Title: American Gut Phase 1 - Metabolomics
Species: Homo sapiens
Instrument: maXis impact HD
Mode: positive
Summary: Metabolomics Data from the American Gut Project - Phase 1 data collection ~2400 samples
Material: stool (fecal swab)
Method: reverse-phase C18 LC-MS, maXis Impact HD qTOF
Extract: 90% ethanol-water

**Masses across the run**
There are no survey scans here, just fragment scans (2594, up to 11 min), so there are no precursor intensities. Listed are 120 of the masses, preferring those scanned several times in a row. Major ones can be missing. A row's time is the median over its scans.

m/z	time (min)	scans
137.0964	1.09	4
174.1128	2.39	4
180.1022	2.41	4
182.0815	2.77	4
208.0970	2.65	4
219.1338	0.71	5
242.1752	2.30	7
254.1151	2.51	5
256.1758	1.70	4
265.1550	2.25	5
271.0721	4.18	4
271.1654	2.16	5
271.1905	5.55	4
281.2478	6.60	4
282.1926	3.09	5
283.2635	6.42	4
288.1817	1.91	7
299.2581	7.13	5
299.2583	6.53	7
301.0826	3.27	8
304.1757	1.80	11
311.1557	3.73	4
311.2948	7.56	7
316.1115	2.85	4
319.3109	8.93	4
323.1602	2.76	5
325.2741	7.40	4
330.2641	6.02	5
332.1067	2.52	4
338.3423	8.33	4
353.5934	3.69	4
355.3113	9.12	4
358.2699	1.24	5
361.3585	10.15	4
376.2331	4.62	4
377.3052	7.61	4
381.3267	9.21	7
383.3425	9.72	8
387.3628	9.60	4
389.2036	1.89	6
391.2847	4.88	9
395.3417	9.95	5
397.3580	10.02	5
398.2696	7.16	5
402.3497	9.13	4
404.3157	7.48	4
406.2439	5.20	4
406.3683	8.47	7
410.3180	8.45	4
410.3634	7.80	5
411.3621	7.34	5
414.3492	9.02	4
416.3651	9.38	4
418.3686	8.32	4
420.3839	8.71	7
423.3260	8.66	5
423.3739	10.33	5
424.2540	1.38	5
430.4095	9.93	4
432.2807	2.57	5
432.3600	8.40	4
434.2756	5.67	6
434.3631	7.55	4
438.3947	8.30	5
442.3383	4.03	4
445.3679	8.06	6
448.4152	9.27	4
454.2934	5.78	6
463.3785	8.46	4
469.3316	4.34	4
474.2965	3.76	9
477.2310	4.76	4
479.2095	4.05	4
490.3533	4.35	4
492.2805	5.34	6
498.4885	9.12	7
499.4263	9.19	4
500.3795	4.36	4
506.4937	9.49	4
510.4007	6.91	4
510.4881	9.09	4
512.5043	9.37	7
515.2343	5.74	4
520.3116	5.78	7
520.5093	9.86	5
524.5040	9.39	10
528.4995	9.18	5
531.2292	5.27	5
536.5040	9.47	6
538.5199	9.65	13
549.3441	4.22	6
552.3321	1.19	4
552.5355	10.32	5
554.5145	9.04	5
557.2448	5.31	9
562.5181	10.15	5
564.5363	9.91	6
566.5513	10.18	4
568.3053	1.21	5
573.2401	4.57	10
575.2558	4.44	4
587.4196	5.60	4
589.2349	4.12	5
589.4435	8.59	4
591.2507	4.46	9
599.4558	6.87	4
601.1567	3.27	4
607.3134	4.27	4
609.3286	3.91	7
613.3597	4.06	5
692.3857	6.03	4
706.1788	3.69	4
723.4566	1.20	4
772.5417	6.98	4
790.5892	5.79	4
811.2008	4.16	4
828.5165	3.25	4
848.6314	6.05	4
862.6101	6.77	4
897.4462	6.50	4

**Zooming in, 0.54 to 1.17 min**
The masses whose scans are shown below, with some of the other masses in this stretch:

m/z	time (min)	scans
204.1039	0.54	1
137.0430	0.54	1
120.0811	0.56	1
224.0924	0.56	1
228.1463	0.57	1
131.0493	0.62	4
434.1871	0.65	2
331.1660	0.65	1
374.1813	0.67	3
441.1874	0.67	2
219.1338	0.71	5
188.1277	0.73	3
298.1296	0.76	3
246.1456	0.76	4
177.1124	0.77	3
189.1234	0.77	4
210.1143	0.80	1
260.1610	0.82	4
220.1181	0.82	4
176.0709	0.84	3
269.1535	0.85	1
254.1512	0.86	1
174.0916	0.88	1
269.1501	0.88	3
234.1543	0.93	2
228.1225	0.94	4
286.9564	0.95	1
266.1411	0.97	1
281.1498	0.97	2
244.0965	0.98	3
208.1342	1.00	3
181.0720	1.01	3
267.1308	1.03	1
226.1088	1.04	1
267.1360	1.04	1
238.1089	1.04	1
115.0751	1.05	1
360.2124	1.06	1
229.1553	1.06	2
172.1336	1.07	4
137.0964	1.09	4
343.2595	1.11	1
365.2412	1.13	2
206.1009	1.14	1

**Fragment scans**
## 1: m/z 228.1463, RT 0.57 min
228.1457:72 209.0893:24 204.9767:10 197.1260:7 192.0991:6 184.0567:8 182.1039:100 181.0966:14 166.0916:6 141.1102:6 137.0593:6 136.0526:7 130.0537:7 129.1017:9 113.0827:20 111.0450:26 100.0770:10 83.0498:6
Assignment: Precursor loses C2H6O to 182.1039. By mass alone: 113.0827 C4H9N4+. Formula: undetermined. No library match.

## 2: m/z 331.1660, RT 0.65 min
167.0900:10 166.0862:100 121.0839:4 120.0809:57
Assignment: The ion is C18H23N2O4+. Confidence 1.00. Class: Carboxylic acids and derivatives.
Fragment ions:
- 120.0809 = C8H10N+
- 166.0862 = C9H12NO2+

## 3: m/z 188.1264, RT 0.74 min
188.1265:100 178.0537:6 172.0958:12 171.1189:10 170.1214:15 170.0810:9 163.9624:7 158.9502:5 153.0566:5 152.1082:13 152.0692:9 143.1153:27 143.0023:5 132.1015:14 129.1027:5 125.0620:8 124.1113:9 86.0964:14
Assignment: Precursor loses CH2O2 + H2O to 124.1113. By mass alone: 129.1027 C6H13N2O+, 86.0964 C5H12N+. Often a marker: 86.0964 (leucine or isoleucine immonium); isomers are possible. Formula: undetermined. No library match.

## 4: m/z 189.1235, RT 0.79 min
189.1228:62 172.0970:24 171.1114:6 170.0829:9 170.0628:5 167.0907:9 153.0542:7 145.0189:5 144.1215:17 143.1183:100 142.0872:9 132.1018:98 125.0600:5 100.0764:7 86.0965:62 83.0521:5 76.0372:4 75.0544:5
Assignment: Likely formula C8H16N2O3 ([M+H]+, ion C8H17N2O3+). Confidence 0.95. Class: Carboxylic acids and derivatives.
Fragment ions:
- 75.0544 = C2H7N2O+
- 86.0965 = C5H12N+
- 100.0764 = C5H10NO+
- 125.0600 = C7H9O2+
- 132.1018 = C6H14NO2+
- 142.0872 = C7H12NO2+
- 143.1183 = C7H15N2O+
- 172.0970 = C8H14NO3+
- 189.1228 = precursor
Structure candidates for C8H16N2O3 [M+H]+, most likely first:
- Gly-Ile, CCC(C)C(NC(=O)CN)C(=O)O (0.17)
- other (0.83)

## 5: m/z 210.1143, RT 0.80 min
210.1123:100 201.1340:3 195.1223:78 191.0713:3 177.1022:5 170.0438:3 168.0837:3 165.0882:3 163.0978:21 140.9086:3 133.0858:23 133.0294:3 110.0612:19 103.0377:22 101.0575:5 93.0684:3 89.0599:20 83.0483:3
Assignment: By mass alone: 133.0858 C6H13O3+, 89.0599 C4H9O2+. Often a marker: 133.0858 (polyethylene glycol unit), 89.0599 (polyethylene glycol unit); isomers are possible. Formula: undetermined. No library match.

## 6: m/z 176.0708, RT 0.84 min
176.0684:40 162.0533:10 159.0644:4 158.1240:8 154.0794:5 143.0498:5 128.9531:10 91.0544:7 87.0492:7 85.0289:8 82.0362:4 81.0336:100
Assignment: The ion is C10H10NO2+. Confidence 0.96.
Fragment ions:
- 81.0336 = C5H5O+
- 85.0289 = C4H5O2+
- 91.0544 = C7H7+

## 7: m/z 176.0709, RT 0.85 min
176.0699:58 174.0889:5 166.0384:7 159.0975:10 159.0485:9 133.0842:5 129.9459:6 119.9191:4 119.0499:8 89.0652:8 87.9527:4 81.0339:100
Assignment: The ion is C10H10NO2+. Confidence 0.94.
Fragment ions:
- 81.0339 = C5H5O+
- 119.0499 = C8H7O+
- 176.0699 = precursor

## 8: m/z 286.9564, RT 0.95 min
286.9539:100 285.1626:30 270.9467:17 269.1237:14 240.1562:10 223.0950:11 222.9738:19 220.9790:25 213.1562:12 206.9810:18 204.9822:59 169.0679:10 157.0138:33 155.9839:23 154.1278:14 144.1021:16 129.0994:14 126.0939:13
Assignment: Formula: undetermined. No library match.

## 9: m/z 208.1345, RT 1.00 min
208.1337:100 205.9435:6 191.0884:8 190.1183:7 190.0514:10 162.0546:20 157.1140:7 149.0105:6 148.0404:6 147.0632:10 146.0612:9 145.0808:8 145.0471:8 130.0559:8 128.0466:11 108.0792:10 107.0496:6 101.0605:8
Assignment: By mass alone: 107.0496 C7H7O+. Formula: undetermined. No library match.

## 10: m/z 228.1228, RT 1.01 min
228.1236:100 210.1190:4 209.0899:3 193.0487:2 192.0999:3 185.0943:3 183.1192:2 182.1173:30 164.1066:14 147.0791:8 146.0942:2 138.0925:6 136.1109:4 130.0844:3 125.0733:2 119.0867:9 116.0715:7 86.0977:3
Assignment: The ion is C11H18NO4+. Confidence 0.94. Class: Carboxylic acids and derivatives.
Fragment ions:
- 116.0715 = C5H10NO2+
- 119.0867 = C9H11+
- 138.0925 = C8H12NO+
- 164.1066 = C10H14NO+
- 182.1173 = C10H16NO2+
- 228.1236 = precursor

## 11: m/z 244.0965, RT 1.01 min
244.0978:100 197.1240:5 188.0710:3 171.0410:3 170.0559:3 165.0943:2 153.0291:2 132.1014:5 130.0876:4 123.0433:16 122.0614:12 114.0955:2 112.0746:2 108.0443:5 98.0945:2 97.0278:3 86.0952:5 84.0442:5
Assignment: Best ion formula, uncertain: C14H14NO3+. This scan alone may not settle the call.

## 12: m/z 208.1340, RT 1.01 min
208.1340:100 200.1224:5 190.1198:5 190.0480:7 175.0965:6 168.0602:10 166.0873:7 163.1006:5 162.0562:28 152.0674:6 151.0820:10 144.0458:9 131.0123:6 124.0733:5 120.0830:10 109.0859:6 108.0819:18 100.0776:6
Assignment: Best ion formula, uncertain: C12H18NO2+. This scan alone may not settle the call.

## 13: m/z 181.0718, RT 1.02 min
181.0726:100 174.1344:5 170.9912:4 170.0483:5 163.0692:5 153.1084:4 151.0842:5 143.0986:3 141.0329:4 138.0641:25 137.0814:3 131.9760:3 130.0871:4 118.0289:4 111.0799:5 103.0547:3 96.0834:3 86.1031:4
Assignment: Best ion formula, uncertain: C7H9N4O2+.

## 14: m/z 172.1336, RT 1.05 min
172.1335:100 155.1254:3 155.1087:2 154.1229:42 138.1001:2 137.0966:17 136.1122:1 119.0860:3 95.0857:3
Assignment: Neutral formula C9H17NO2 ([M+H]+); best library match gabapentin, SMILES C1CCCCC1(CN)CC(=O)O. (Carboxylic acids and derivatives).
Fragment ions:
- 119.0860 = C9H11+
- 136.1122 = C9H14N+
- 137.0966 = C9H13O+
- 154.1229 = C9H16NO+
- 172.1335 = precursor

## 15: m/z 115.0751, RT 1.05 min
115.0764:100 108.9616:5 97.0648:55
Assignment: Likely formula C6H10O2 ([M+H]+, ion C6H11O2+). Confidence 0.95.
Fragment ions:
- 97.0648 = C6H9O+
- 115.0764 = precursor
Structure candidates for C6H10O2 [M+H]+, most likely first:
- 2-Hexenoic acid, CCCC=CC(=O)O (0.24)
- Cyclopentanecarboxylic acid, O=C(O)C1CCCC1 (0.04)
- Hexane-2,5-dione, CC(=O)CCC(C)=O (0.03)
- other (0.69)

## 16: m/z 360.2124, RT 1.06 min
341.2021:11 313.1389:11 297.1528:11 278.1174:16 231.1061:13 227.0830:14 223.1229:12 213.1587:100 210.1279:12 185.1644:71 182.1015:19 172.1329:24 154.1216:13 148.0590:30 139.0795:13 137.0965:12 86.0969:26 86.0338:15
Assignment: By mass alone: 137.0965 C9H13O+, 86.0969 C5H12N+. Often a marker: 86.0969 (leucine or isoleucine immonium); isomers are possible. Formula: undetermined. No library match.

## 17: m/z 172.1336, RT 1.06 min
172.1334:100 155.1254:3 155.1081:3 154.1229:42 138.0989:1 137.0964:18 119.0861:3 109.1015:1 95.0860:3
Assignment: Level 2: gabapentin | C9H17NO2 | [M+H]+ | NCC1(CC(=O)O)CCCCC1. Compound class: Organic acids and derivatives / Carboxylic acids and derivatives.
Fragment ions:
- 119.0861 = C9H11+
- 137.0964 = C9H13O+
- 154.1229 = C9H16NO+
- 172.1334 = precursor

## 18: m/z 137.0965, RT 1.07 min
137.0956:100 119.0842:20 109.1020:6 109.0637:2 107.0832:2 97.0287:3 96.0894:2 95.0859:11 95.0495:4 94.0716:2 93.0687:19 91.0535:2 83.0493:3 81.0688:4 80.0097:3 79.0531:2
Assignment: The ion is C9H13O+. This scan alone may not settle the call.

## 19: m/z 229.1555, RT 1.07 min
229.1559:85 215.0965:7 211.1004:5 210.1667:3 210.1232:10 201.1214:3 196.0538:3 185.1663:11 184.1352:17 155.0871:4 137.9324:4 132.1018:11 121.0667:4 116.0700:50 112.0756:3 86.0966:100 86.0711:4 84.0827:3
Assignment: Likely formula C11H20N2O3 ([M+H]+, ion C11H21N2O3+). Confidence 0.81. Class: Carboxylic acids and derivatives.
Fragment ions:
- 86.0966 = C5H12N+
- 116.0700 = C5H10NO2+
- 132.1018 = C6H14NO2+
- 229.1559 = precursor
Structure candidates for C11H20N2O3 [M+H]+, most likely first:
- Leucylproline, CC(C)CC(N)C(=O)N1CCCC1C(=O)O (0.14)
- H-Ile-Pro-OH, CCC(C)C(N)C(=O)N1CCCC1C(=O)O (0.05)
- CC(C)(C)C(N)C(=O)N1CCCC1C(=O)O (0.04)
- other (0.77)

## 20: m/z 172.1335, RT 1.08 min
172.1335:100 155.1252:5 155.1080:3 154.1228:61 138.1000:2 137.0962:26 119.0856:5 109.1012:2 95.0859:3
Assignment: Level 2: gabapentin | C9H17NO2 | [M+H]+ | NCC1(CC(=O)O)CCCCC1. Compound class: Carboxylic acids and derivatives.
Fragment ions:
- 119.0856 = C9H11+
- 137.0962 = C9H13O+
- 154.1228 = C9H16NO+
- 172.1335 = precursor

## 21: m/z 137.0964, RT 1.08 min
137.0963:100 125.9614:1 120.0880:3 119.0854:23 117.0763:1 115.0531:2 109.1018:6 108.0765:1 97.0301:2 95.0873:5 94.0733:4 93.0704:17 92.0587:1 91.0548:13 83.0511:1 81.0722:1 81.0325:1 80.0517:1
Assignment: The ion is C9H13O+. May be an in-source fragment. Confidence 0.97.
Fragment ions:
- 91.0548 = C7H7+
- 93.0704 = C7H9+
- 109.1018 = C8H13+
- 119.0854 = C9H11+
- 137.0963 = precursor

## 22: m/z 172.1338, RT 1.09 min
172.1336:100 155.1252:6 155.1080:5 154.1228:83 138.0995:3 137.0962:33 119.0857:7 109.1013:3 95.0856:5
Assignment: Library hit: gabapentin; C9H17NO2; [M+H]+; NCC1(CC(=O)O)CCCCC1. Class: Organic acids and derivatives > Carboxylic acids and derivatives.
Fragment ions:
- 95.0856 = C7H11+
- 109.1013 = C8H13+
- 119.0857 = C9H11+
- 137.0962 = C9H13O+
- 154.1228 = C9H16NO+
- 172.1336 = precursor

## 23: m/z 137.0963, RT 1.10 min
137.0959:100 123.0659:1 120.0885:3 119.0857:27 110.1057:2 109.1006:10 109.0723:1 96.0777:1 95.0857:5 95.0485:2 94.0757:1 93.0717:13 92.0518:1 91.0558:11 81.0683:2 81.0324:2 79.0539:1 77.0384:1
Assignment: The ion is C9H13O+. May be an in-source fragment. Confidence 0.98.
Fragment ions:
- 95.0485 = C6H7O+
- 95.0857 = C7H11+
- 109.1006 = C8H13+
- 119.0857 = C9H11+
- 137.0959 = precursor

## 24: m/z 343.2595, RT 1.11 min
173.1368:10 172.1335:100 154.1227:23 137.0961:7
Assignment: Appears at about the same time as scan 14, and the two masses fit one molecule, C9H17NO2, as [M+H]+ there and [2M+H]+ here. The ion is then C18H35N2O4+.
Fragment ions:
- 137.0961 = C9H13O+
- 154.1227 = C9H16NO+
- 172.1335 = C9H18NO2+

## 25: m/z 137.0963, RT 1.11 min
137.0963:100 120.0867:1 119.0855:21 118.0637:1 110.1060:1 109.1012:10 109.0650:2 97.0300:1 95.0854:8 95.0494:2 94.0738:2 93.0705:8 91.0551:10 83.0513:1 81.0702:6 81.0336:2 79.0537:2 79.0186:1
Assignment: The ion is C9H13O+. May be an in-source fragment. Confidence 1.00.
Fragment ions:
- 79.0186 = C5H3O+
- 79.0537 = C6H7+
- 81.0336 = C5H5O+
- 81.0702 = C6H9+
- 91.0551 = C7H7+
- 93.0705 = C7H9+
- 95.0494 = C6H7O+
- 95.0854 = C7H11+
- 109.0650 = C7H9O+
- 109.1012 = C8H13+
- 119.0855 = C9H11+
- 137.0963 = precursor

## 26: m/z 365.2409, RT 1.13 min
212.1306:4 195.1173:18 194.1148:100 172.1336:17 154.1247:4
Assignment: Comes out with scan 14, and the two masses fit one molecule, C9H17NO2, as [M+H]+ there and [2M+Na]+ here. The ion is then C18H34N2NaO4+.
Fragment ions:
- 172.1336 = C9H18NO2+
- 194.1148 = C9H17NNaO2+

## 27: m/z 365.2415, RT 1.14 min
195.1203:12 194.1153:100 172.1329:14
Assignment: Appears at about the same time as scan 14, and the two masses fit one molecule, C9H17NO2, as [M+H]+ there and [2M+Na]+ here. That would make the ion C18H34N2NaO4+.
Fragment ions:
- 172.1329 = C9H18NO2+
- 194.1153 = C9H17NNaO2+

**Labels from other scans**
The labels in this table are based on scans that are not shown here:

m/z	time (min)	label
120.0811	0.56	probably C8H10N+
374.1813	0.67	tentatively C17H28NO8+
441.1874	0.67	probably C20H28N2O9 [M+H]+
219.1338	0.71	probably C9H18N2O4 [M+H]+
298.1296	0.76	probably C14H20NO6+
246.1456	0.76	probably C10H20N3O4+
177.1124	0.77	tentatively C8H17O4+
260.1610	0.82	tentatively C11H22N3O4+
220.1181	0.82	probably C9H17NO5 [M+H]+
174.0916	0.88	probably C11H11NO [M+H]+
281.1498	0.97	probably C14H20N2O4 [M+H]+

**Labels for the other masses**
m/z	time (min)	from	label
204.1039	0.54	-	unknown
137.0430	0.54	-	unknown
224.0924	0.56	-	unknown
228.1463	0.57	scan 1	unknown
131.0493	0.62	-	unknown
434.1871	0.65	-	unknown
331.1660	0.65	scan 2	C18H23N2O4+
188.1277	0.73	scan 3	unknown
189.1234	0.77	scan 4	probably C8H16N2O3 [M+H]+
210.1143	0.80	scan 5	unknown
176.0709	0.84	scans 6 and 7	C10H10NO2+
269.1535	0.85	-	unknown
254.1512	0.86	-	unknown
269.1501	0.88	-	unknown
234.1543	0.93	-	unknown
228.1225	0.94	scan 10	C11H18NO4+
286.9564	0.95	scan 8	unknown
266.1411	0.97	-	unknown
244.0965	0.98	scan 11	tentatively C14H14NO3+
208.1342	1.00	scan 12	tentatively C12H18NO2+
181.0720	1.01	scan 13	tentatively C7H9N4O2+
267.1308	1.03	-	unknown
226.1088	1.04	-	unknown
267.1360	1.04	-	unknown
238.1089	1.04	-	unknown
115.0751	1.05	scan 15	probably C6H10O2 [M+H]+
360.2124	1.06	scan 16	unknown
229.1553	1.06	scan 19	probably C11H20N2O3 [M+H]+
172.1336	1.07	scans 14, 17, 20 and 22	putatively gabapentin, C9H17NO2 [M+H]+
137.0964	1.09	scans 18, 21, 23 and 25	probably C9H13O+
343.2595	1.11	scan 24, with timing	probably [2M+H]+ of the molecule that gives 172.1336 (putatively gabapentin)
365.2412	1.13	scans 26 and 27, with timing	probably [2M+Na]+ of the molecule that gives 172.1336 (putatively gabapentin)
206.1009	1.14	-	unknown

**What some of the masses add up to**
- At 1.07 min, 3 masses probably come from one molecule, putatively gabapentin (C9H17NO2): 172.1336 [M+H]+, 343.2595 [2M+H]+ and 365.2412 [2M+Na]+.